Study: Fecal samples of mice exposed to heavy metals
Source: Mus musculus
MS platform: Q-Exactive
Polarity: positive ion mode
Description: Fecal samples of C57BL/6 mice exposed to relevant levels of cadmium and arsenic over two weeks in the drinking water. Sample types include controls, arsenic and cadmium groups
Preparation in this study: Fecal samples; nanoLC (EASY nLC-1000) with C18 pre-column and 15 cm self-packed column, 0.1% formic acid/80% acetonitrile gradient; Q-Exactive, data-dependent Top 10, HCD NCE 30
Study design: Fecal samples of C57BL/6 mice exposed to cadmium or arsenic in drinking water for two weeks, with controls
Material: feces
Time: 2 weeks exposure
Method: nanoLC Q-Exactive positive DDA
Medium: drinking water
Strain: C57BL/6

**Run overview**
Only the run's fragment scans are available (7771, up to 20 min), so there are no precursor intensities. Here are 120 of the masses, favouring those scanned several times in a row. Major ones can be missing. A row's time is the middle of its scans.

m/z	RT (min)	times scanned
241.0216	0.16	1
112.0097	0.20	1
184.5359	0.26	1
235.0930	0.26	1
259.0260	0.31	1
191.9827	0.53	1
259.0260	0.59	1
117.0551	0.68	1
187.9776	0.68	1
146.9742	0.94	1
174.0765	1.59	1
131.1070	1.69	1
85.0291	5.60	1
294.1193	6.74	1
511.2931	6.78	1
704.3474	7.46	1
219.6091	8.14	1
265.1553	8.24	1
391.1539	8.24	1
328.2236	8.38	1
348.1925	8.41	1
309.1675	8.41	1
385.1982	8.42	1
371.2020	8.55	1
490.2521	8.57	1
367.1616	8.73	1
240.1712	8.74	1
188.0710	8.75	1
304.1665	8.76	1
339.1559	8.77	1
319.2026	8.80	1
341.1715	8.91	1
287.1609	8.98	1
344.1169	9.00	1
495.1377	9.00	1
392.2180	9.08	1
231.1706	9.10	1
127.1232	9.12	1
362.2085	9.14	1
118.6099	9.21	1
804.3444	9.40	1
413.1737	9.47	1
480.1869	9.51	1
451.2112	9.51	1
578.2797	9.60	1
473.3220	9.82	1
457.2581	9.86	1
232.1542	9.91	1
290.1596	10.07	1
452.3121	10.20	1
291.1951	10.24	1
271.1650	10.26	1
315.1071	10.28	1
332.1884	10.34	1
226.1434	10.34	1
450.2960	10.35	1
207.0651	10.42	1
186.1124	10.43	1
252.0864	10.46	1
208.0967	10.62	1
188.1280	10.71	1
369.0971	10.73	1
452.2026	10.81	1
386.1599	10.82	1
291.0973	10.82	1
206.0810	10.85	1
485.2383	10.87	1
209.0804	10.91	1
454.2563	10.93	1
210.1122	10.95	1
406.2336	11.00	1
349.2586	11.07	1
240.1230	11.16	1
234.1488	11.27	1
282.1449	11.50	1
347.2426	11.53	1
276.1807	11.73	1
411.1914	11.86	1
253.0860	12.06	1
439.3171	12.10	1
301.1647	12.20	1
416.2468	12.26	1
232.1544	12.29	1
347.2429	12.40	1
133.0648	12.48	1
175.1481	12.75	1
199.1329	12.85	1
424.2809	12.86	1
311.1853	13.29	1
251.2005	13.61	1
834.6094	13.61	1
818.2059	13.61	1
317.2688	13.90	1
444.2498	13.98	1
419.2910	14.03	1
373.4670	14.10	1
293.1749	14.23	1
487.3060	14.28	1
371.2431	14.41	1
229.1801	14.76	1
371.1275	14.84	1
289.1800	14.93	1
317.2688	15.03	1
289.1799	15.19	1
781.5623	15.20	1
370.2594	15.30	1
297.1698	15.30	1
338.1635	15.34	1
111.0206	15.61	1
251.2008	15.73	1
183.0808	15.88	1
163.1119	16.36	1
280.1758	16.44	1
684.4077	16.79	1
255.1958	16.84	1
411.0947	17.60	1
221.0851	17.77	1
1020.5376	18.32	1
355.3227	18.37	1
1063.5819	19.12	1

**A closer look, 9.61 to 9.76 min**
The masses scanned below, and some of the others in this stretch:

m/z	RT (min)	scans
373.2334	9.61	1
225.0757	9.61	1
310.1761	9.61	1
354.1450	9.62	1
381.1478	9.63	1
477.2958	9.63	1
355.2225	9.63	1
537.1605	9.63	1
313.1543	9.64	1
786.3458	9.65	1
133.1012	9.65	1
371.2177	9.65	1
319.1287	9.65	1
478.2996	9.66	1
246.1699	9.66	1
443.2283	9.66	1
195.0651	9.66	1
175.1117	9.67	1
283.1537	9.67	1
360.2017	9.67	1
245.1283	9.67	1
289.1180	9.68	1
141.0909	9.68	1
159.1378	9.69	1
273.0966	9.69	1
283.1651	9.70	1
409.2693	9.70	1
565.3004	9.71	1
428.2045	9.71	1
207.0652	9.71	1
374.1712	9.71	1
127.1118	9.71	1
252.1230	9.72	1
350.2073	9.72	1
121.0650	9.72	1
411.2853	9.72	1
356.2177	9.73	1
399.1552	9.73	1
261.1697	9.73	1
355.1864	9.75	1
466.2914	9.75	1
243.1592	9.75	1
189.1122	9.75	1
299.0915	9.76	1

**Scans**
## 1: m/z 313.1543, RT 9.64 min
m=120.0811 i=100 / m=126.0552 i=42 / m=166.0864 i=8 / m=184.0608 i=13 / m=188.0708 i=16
[M+H]+ of C18H20N2O3; probably Phe-Phe, NC(Cc1ccccc1)C(=O)NC(Cc1ccccc1)C(=O)O or a near isomer.
Fragment ions:
  m/z 120.0811 C8H10N+
  m/z 126.0552 C6H8NO2+
  m/z 166.0864 C9H12NO2+
  m/z 188.0708 C11H10NO2+

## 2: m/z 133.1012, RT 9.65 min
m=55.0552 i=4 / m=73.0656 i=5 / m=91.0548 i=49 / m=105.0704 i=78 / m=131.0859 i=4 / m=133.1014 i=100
Ion formula C10H13+; adduct and structure open.
Fragment ions:
  m/z 55.0552 C4H7+ (C6H6 lost)
  m/z 91.0548 C7H7+ (C3H6 lost)
  m/z 105.0704 C8H9+ (C2H4 lost)
  m/z 133.1014 C10H13+ (precursor)

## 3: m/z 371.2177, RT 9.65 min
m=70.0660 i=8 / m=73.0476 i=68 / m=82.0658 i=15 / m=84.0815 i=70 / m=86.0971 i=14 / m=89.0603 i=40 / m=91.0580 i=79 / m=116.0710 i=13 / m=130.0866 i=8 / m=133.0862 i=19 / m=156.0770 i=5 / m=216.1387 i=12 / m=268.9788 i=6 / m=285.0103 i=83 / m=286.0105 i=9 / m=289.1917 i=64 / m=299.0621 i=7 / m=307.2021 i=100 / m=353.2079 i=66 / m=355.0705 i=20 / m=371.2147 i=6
Tentative composition C18H31N2O6+.
Fragment ions:
  m/z 70.0660 C4H8N+
  m/z 82.0658 C5H8N+
  m/z 84.0815 C5H10N+
  m/z 86.0971 C5H12N+
  m/z 89.0603 C4H9O2+
  m/z 116.0710 C5H10NO2+
  m/z 130.0866 C6H12NO2+
  m/z 133.0862 C6H13O3+
  m/z 289.1917 C17H25N2O2+
  m/z 307.2021 C17H27N2O3+ (CH2O2 + H2O lost)
  m/z 353.2079 C18H29N2O5+ (H2O lost)

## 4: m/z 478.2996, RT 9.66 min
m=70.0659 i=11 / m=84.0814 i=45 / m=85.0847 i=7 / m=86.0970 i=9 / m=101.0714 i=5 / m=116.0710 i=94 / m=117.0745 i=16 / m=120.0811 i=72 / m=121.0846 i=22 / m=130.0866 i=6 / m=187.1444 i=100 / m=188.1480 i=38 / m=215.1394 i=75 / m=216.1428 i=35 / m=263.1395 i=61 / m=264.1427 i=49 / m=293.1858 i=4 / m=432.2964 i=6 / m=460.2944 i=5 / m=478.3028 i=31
Ion formula C26H41N2O6+; adduct and structure open. What was isolated is the M+1 isotope of that ion.

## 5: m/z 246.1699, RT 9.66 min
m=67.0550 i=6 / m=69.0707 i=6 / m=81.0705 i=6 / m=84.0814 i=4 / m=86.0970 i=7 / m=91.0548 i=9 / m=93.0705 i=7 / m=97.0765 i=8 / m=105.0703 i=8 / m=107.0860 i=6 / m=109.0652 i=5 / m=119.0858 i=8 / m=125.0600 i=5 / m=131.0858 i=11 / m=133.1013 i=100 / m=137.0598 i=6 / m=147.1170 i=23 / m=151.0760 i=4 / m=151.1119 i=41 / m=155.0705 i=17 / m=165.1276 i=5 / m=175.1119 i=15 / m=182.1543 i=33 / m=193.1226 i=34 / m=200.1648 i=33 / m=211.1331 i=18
Ion formula C12H24NO4+; adduct and structure open.
Fragment ions:
  m/z 67.0550 C5H7+
  m/z 69.0707 C5H9+
  m/z 81.0705 C6H9+
  m/z 91.0548 C7H7+
  m/z 93.0705 C7H9+
  m/z 105.0703 C8H9+
  m/z 107.0860 C8H11+
  m/z 109.0652 C7H9O+
  m/z 119.0858 C9H11+
  m/z 125.0600 C7H9O2+
  m/z 131.0858 C10H11+
  m/z 133.1013 C10H13+
  m/z 147.1170 C11H15+
  m/z 151.0760 C9H11O2+
  m/z 151.1119 C10H15O+
  m/z 165.1276 C11H17O+
  m/z 175.1119 C12H15O+
  m/z 182.1543 C11H20NO+ (CH2O2 + H2O lost)
  m/z 193.1226 C12H17O2+ (2 H2O + NH3 lost)
  m/z 200.1648 C11H22NO2+ (CH2O2 lost)
  m/z 211.1331 C12H19O3+ (H2O + NH3 lost)

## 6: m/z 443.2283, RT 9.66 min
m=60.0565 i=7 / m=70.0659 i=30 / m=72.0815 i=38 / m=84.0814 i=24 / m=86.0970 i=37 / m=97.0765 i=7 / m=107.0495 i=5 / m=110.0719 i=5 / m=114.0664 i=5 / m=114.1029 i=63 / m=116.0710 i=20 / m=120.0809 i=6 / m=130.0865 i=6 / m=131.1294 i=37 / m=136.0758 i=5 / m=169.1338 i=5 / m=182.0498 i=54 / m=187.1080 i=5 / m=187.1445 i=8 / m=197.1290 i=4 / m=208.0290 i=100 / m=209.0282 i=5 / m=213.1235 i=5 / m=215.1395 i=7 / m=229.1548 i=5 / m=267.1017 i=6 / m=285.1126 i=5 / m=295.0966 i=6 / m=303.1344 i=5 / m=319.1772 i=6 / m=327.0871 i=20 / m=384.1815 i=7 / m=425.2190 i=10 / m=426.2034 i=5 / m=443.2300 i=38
C23H31N4O5+; most likely C23H30N4O5 as [M+H]+. No structure assigned. This scan alone may not settle the call.
Fragment ions:
  m/z 70.0659 C4H8N+
  m/z 72.0815 C4H10N+
  m/z 84.0814 C5H10N+
  m/z 86.0970 C5H12N+
  m/z 97.0765 C5H9N2+
  m/z 107.0495 C7H7O+
  m/z 110.0719 C5H8N3+
  m/z 114.0664 C4H8N3O+
  m/z 114.1029 C5H12N3+
  m/z 116.0710 C5H10NO2+
  m/z 120.0809 C8H10N+
  m/z 130.0865 C6H12NO2+
  m/z 131.1294 C5H15N4+
  m/z 136.0758 C8H10NO+
  m/z 169.1338 C9H17N2O+
  m/z 187.1080 C8H15N2O3+
  m/z 187.1445 C9H19N2O2+
  m/z 197.1290 C10H17N2O2+
  m/z 213.1235 C10H17N2O3+
  m/z 215.1395 C10H19N2O3+
  m/z 229.1548 C11H21N2O3+
  m/z 267.1017 C17H15O3+
  m/z 285.1126 C17H17O4+
  m/z 303.1344 C16H19N2O4+
  m/z 319.1772 C16H23N4O3+
  m/z 327.0871 C16H13N3O5+•
  m/z 384.1815 C22H26NO5+ (CH5N3 lost)
  m/z 425.2190 C23H29N4O4+ (H2O lost)
  m/z 426.2034 C23H28N3O5+ (NH3 lost)
  m/z 443.2300 C23H31N4O5+ (precursor)

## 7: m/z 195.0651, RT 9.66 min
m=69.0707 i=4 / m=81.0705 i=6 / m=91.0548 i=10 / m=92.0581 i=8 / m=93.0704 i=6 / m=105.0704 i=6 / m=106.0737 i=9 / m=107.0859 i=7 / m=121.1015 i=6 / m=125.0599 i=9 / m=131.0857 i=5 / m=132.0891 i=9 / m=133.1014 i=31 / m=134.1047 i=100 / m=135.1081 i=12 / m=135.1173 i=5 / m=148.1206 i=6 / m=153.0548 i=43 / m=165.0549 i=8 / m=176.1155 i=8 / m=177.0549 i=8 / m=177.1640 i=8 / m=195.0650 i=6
C10H11O4+; most likely C10H10O4 as [M+H]+. No structure assigned. Much of the strong signal is not assigned to this ion.

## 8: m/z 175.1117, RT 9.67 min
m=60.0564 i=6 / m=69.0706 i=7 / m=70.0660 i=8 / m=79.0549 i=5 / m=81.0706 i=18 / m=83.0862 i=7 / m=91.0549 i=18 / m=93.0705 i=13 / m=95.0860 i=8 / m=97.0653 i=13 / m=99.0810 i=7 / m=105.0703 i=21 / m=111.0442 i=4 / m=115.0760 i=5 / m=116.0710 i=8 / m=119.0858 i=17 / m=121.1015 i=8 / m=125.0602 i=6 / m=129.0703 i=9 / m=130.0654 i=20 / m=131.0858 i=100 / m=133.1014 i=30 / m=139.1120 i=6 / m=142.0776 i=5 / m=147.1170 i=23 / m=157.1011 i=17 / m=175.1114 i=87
Ion formula C12H15O+; adduct and structure open.
Fragment ions:
  m/z 69.0706 C5H9+
  m/z 79.0549 C6H7+ (C6H8O lost)
  m/z 81.0706 C6H9+ (C6H6O lost)
  m/z 83.0862 C6H11+ (C6H4O lost)
  m/z 91.0549 C7H7+ (C5H8O lost)
  m/z 93.0705 C7H9+ (C5H6O lost)
  m/z 95.0860 C7H11+ (C5H4O lost)
  m/z 97.0653 C6H9O+ (C6H6 lost)
  m/z 99.0810 C6H11O+ (C6H4 lost)
  m/z 105.0703 C8H9+ (C4H6O lost)
  m/z 119.0858 C9H11+ (C3H4O lost)
  m/z 121.1015 C9H13+ (C3H2O lost)
  m/z 129.0703 C10H9+ (C2H6O lost)
  m/z 131.0858 C10H11+ (C2H4O lost)
  m/z 133.1014 C10H13+ (C2H2O lost)
  m/z 147.1170 C11H15+ (CO lost)
  m/z 157.1011 C12H13+ (H2O lost)
  m/z 175.1114 C12H15O+ (precursor)

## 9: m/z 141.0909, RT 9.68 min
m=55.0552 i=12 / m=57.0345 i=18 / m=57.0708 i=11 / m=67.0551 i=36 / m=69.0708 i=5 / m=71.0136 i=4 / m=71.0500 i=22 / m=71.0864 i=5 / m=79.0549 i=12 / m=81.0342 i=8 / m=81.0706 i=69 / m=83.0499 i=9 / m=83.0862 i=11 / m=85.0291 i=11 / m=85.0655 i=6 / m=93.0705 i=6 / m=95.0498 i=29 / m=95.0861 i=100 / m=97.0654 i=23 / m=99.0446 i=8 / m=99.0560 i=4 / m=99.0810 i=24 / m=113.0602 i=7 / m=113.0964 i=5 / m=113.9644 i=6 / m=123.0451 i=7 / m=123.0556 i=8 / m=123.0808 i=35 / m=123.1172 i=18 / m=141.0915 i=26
Ion formula C8H13O2+; adduct and structure open.
Fragment ions:
  m/z 55.0552 C4H7+ (C4H6O2 lost)
  m/z 57.0345 C3H5O+ (C5H8O lost)
  m/z 57.0708 C4H9+ (C4H4O2 lost)
  m/z 67.0551 C5H7+ (C3H6O2 lost)
  m/z 69.0708 C5H9+ (C3H4O2 lost)
  m/z 71.0136 C3H3O2+ (C5H10 lost)
  m/z 71.0500 C4H7O+ (C4H6O lost)
  m/z 71.0864 C5H11+ (C3H2O2 lost)
  m/z 79.0549 C6H7+ (C2H6O2 lost)
  m/z 81.0342 C5H5O+ (C3H8O lost)
  m/z 81.0706 C6H9+ (C2H4O2 lost)
  m/z 83.0499 C5H7O+ (C3H6O lost)
  m/z 83.0862 C6H11+ (C2H2O2 lost)
  m/z 85.0291 C4H5O2+ (C4H8 lost)
  m/z 85.0655 C5H9O+ (C3H4O lost)
  m/z 93.0705 C7H9+ (CH4O2 lost)
  m/z 95.0498 C6H7O+ (C2H6O lost)
  m/z 95.0861 C7H11+ (CH2O2 lost)
  m/z 97.0654 C6H9O+ (C2H4O lost)
  m/z 99.0446 C5H7O2+ (C3H6 lost)
  m/z 99.0810 C6H11O+ (C2H2O lost)
  m/z 113.0602 C6H9O2+ (C2H4 lost)
  m/z 113.0964 C7H13O+ (CO lost)
  m/z 123.0808 C8H11O+ (H2O lost)
  m/z 141.0915 C8H13O2+ (precursor)

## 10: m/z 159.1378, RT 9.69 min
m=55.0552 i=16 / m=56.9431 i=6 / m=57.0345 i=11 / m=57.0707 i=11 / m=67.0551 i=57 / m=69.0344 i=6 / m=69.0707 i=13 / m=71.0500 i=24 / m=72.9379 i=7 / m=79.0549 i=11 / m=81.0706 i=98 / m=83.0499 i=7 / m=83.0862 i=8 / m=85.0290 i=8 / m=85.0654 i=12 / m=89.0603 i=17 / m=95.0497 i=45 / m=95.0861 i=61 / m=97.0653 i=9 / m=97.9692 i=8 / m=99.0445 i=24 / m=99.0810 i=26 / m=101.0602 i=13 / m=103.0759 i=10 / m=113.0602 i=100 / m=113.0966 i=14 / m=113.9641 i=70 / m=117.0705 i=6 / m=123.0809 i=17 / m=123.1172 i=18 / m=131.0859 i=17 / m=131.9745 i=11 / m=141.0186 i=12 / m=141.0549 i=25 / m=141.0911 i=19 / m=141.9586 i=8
C9H19O2+; most likely C9H18O2 as [M+H]+. No structure assigned.
Fragment ions:
  m/z 55.0552 C4H7+
  m/z 57.0345 C3H5O+
  m/z 57.0707 C4H9+
  m/z 67.0551 C5H7+
  m/z 69.0344 C4H5O+
  m/z 69.0707 C5H9+ (C4H10O2 lost)
  m/z 71.0500 C4H7O+ (C5H12O lost)
  m/z 79.0549 C6H7+
  m/z 81.0706 C6H9+
  m/z 83.0499 C5H7O+
  m/z 83.0862 C6H11+ (C3H8O2 lost)
  m/z 85.0654 C5H9O+ (C4H10O lost)
  m/z 95.0861 C7H11+
  m/z 97.0653 C6H9O+
  m/z 99.0810 C6H11O+ (C3H8O lost)
  m/z 101.0602 C5H9O2+ (C4H10 lost)
  m/z 103.0759 C5H11O2+ (C4H8 lost)
  m/z 113.0966 C7H13O+ (C2H6O lost)
  m/z 123.1172 C9H15+ (2 H2O lost)

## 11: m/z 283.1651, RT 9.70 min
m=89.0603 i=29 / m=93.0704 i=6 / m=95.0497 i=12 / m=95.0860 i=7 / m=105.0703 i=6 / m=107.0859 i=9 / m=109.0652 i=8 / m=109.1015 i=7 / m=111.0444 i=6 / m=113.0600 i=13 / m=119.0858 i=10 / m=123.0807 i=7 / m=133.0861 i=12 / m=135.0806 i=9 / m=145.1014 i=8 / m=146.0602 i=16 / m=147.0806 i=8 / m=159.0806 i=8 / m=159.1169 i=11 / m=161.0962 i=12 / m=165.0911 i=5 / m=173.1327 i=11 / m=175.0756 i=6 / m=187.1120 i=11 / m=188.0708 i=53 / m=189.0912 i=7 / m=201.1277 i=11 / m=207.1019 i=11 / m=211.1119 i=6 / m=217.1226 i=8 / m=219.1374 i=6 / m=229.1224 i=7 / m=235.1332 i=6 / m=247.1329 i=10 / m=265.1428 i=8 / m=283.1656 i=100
Tentative composition C14H23N2O4+. Another ion of the same compound would help confirm this.
Fragment ions:
  m/z 93.0704 C7H9+
  m/z 95.0497 C6H7O+
  m/z 95.0860 C7H11+
  m/z 105.0703 C8H9+
  m/z 107.0859 C8H11+
  m/z 109.0652 C7H9O+
  m/z 109.1015 C8H13+
  m/z 111.0444 C6H7O2+
  m/z 113.0600 C6H9O2+
  m/z 119.0858 C9H11+
  m/z 123.0807 C8H11O+
  m/z 135.0806 C9H11O+
  m/z 145.1014 C11H13+
  m/z 146.0602 C9H8NO+
  m/z 147.0806 C10H11O+
  m/z 159.0806 C11H11O+
  m/z 159.1169 C12H15+
  m/z 161.0962 C11H13O+
  m/z 165.0911 C10H13O2+
  m/z 173.1327 C13H17+
  m/z 175.0756 C11H11O2+
  m/z 187.1120 C13H15O+
  m/z 188.0708 C11H10NO2+
  m/z 189.0912 C12H13O2+
  m/z 207.1019 C12H15O3+ (C2H8N2O lost)
  m/z 283.1656 C14H23N2O4+ (precursor)

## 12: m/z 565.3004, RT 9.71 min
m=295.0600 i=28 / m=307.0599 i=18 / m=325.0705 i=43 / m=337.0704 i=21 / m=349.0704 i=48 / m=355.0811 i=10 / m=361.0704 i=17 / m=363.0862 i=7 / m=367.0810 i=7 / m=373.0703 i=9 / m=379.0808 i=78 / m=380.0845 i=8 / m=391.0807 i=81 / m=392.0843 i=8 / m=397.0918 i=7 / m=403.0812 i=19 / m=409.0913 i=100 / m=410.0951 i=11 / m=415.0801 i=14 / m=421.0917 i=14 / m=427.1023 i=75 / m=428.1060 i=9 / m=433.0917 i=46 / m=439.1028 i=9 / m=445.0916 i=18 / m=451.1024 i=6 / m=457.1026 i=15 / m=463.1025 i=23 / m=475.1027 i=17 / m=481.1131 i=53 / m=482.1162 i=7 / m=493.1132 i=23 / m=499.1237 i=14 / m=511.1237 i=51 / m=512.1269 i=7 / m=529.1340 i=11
Tentative composition C26H41N6O8+. The call may need more than this one scan. Much of the strong signal is not assigned to this ion.

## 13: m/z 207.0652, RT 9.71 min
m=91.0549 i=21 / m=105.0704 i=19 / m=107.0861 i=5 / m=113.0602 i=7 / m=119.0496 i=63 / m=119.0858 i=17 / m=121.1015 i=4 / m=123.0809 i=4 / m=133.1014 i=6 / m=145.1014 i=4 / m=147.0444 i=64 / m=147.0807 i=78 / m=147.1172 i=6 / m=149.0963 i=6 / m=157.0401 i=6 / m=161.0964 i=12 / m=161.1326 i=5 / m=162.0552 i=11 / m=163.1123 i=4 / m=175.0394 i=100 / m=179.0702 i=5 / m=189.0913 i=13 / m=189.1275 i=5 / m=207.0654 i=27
Ion formula C11H11O4+; adduct and structure open.
Fragment ions:
  m/z 91.0549 C7H7+
  m/z 105.0704 C8H9+
  m/z 107.0861 C8H11+ (C3O4 lost)
  m/z 119.0496 C8H7O+ (C3H4O3 lost)
  m/z 119.0858 C9H11+ (C2O4 lost)
  m/z 123.0809 C8H11O+ (C3O3 lost)
  m/z 147.0444 C9H7O2+ (C2H4O2 lost)
  m/z 175.0394 C10H7O3+ (CH4O lost)
  m/z 179.0702 C10H11O3+ (CO lost)
  m/z 207.0654 C11H11O4+ (precursor)

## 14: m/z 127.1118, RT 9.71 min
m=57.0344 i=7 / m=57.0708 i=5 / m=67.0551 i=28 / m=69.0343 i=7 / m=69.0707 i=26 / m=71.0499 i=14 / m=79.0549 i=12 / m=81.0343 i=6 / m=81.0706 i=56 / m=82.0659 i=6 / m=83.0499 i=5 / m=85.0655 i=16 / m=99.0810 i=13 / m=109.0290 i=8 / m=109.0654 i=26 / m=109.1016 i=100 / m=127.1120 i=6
Ion formula C8H15O+; adduct and structure open.
Fragment ions:
  m/z 57.0344 C3H5O+ (C5H10 lost)
  m/z 57.0708 C4H9+ (C4H6O lost)
  m/z 67.0551 C5H7+ (C3H8O lost)
  m/z 69.0343 C4H5O+ (C4H10 lost)
  m/z 69.0707 C5H9+ (C3H6O lost)
  m/z 71.0499 C4H7O+ (C4H8 lost)
  m/z 79.0549 C6H7+
  m/z 81.0706 C6H9+ (C2H6O lost)
  m/z 83.0499 C5H7O+ (C3H8 lost)
  m/z 85.0655 C5H9O+ (C3H6 lost)
  m/z 99.0810 C6H11O+ (C2H4 lost)
  m/z 109.1016 C8H13+ (H2O lost)
  m/z 127.1120 C8H15O+ (precursor)

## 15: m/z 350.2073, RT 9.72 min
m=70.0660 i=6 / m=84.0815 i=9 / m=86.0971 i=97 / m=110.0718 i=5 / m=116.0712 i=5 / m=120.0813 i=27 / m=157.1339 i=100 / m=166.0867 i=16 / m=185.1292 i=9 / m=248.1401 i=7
C18H28N3O4+; most likely C18H27N3O4 as [M+H]+. No structure assigned. Class: Polypeptides.
Fragment ions:
  m/z 70.0660 C4H8N+
  m/z 84.0815 C5H10N+
  m/z 86.0971 C5H12N+
  m/z 110.0718 C5H8N3+
  m/z 116.0712 C5H10NO2+
  m/z 120.0813 C8H10N+
  m/z 157.1339 C8H17N2O+
  m/z 166.0867 C9H12NO2+
  m/z 185.1292 C9H17N2O2+
  m/z 248.1401 C13H18N3O2+
Chance of each structure for C18H27N3O4 [M+H]+:
  Ala-Ile-Phe, CCC(C)C(NC(=O)C(C)N)C(=O)NC(Cc1ccccc1)C(=O)O: 0.08
  Leu-Ala-Phe, CC(C)CC(N)C(=O)NC(C)C(=O)NC(Cc1ccccc1)C(=O)O: 0.05
  something else: 0.87

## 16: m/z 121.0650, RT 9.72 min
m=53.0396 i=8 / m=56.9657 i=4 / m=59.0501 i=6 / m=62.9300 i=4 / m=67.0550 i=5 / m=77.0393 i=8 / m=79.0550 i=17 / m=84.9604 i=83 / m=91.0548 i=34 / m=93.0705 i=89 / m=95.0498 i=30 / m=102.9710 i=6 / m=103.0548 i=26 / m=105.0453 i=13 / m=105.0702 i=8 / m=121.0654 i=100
Ion formula C8H9O+; adduct and structure open.
Fragment ions:
  m/z 53.0396 C4H5+ (C4H4O lost)
  m/z 67.0550 C5H7+ (C3H2O lost)
  m/z 77.0393 C6H5+ (C2H4O lost)
  m/z 79.0550 C6H7+ (C2H2O lost)
  m/z 91.0548 C7H7+ (CH2O lost)
  m/z 93.0705 C7H9+ (CO lost)
  m/z 95.0498 C6H7O+ (C2H2 lost)
  m/z 103.0548 C8H7+ (H2O lost)
  m/z 121.0654 C8H9O+ (precursor)

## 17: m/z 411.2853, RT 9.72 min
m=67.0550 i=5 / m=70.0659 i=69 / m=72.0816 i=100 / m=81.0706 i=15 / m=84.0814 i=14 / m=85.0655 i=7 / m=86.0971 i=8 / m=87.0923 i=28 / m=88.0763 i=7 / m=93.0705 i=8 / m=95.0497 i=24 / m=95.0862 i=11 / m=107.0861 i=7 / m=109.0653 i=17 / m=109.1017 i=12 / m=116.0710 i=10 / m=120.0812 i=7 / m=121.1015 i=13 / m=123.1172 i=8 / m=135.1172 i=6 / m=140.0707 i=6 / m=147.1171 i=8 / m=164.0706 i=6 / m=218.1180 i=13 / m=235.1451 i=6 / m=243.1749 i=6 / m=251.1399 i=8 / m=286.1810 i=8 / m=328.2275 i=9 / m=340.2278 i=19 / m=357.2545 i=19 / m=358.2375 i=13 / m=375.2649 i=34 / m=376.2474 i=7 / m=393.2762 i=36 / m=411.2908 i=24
Ion formula C22H39N2O5+; adduct and structure open.
Fragment ions:
  m/z 67.0550 C5H7+
  m/z 70.0659 C4H8N+
  m/z 72.0816 C4H10N+
  m/z 81.0706 C6H9+
  m/z 84.0814 C5H10N+
  m/z 85.0655 C5H9O+
  m/z 86.0971 C5H12N+
  m/z 87.0923 C4H11N2+
  m/z 88.0763 C4H10NO+
  m/z 93.0705 C7H9+
  m/z 95.0497 C6H7O+
  m/z 95.0862 C7H11+
  m/z 107.0861 C8H11+
  m/z 109.0653 C7H9O+
  m/z 109.1017 C8H13+
  m/z 116.0710 C5H10NO2+
  m/z 120.0812 C8H10N+
  m/z 121.1015 C9H13+
  m/z 123.1172 C9H15+
  m/z 135.1172 C10H15+
  m/z 140.0707 C7H10NO2+
  m/z 147.1171 C11H15+
  m/z 164.0706 C9H10NO2+
  m/z 218.1180 C13H16NO2+
  m/z 235.1451 C13H19N2O2+
  m/z 251.1399 C13H19N2O3+
  m/z 328.2275 C21H30NO2+
  m/z 340.2278 C22H30NO2+
  m/z 357.2545 C22H33N2O2+ (3 H2O lost)
  m/z 358.2375 C22H32NO3+ (2 H2O + NH3 lost)
  m/z 375.2649 C22H35N2O3+ (2 H2O lost)
  m/z 393.2762 C22H37N2O4+ (H2O lost)
  m/z 411.2908 C22H39N2O5+ (precursor)

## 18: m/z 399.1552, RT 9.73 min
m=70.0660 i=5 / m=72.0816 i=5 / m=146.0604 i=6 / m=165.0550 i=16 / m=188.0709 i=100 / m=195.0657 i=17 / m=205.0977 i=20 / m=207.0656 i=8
Tentative composition C21H23N2O6+.
Fragment ions:
  m/z 70.0660 C4H8N+
  m/z 72.0816 C4H10N+
  m/z 146.0604 C9H8NO+
  m/z 165.0550 C9H9O3+
  m/z 188.0709 C11H10NO2+
  m/z 195.0657 C10H11O4+
  m/z 205.0977 C11H13N2O2+
  m/z 207.0656 C11H11O4+

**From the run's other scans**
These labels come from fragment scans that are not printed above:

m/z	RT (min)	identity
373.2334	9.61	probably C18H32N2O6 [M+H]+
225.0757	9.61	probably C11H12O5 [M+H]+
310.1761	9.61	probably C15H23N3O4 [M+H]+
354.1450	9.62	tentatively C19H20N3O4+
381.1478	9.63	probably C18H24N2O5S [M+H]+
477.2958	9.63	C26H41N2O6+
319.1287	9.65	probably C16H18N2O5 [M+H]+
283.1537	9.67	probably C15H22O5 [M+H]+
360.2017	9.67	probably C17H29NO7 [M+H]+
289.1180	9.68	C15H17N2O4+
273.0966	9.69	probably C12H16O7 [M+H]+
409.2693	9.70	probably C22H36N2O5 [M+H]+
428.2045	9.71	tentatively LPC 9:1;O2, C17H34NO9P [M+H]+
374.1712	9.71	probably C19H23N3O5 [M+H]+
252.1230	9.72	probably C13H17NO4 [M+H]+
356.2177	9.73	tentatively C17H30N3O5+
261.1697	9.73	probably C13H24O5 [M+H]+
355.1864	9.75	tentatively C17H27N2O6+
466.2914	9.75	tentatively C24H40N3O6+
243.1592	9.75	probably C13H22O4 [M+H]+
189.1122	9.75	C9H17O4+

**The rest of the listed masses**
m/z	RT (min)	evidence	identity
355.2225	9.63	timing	probably [M+H-H2O]+ of the molecule that gives 373.2334 (C18H32N2O6)
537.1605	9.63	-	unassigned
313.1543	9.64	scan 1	likely Phe-Phe or an isomer, C18H20N2O3 [M+H]+
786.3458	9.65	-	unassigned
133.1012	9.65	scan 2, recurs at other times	C10H13+ (perhaps background, or a peak's tail)
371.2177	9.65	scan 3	tentatively C18H31N2O6+
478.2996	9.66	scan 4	perhaps an isotope peak of C26H41N2O6+
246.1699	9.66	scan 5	C12H24NO4+
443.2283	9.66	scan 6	probably C23H30N4O5 [M+H]+
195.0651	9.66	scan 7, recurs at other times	probably C10H10O4 [M+H]+ (the spectrum may be mixed) (perhaps background, or a peak's tail)
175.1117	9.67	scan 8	C12H15O+
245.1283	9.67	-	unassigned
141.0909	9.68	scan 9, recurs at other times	C8H13O2+ (perhaps background, or a peak's tail)
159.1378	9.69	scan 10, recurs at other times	probably C9H18O2 [M+H]+ (perhaps background, or a peak's tail)
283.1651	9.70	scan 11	tentatively C14H23N2O4+
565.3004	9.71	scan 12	tentatively C26H41N6O8+ (the spectrum may be mixed)
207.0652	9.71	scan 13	C11H11O4+
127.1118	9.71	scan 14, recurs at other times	C8H15O+ (perhaps background, or a peak's tail)
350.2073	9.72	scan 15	probably C18H27N3O4 [M+H]+
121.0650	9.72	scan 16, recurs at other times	C8H9O+ (perhaps background, or a peak's tail)
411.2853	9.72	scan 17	C22H39N2O5+
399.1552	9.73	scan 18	tentatively C21H23N2O6+
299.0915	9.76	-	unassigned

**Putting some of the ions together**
- At 9.61 min, 2 masses probably come from one molecule, C18H32N2O6: 373.2334 [M+H]+ and 355.2225 [M+H-H2O]+.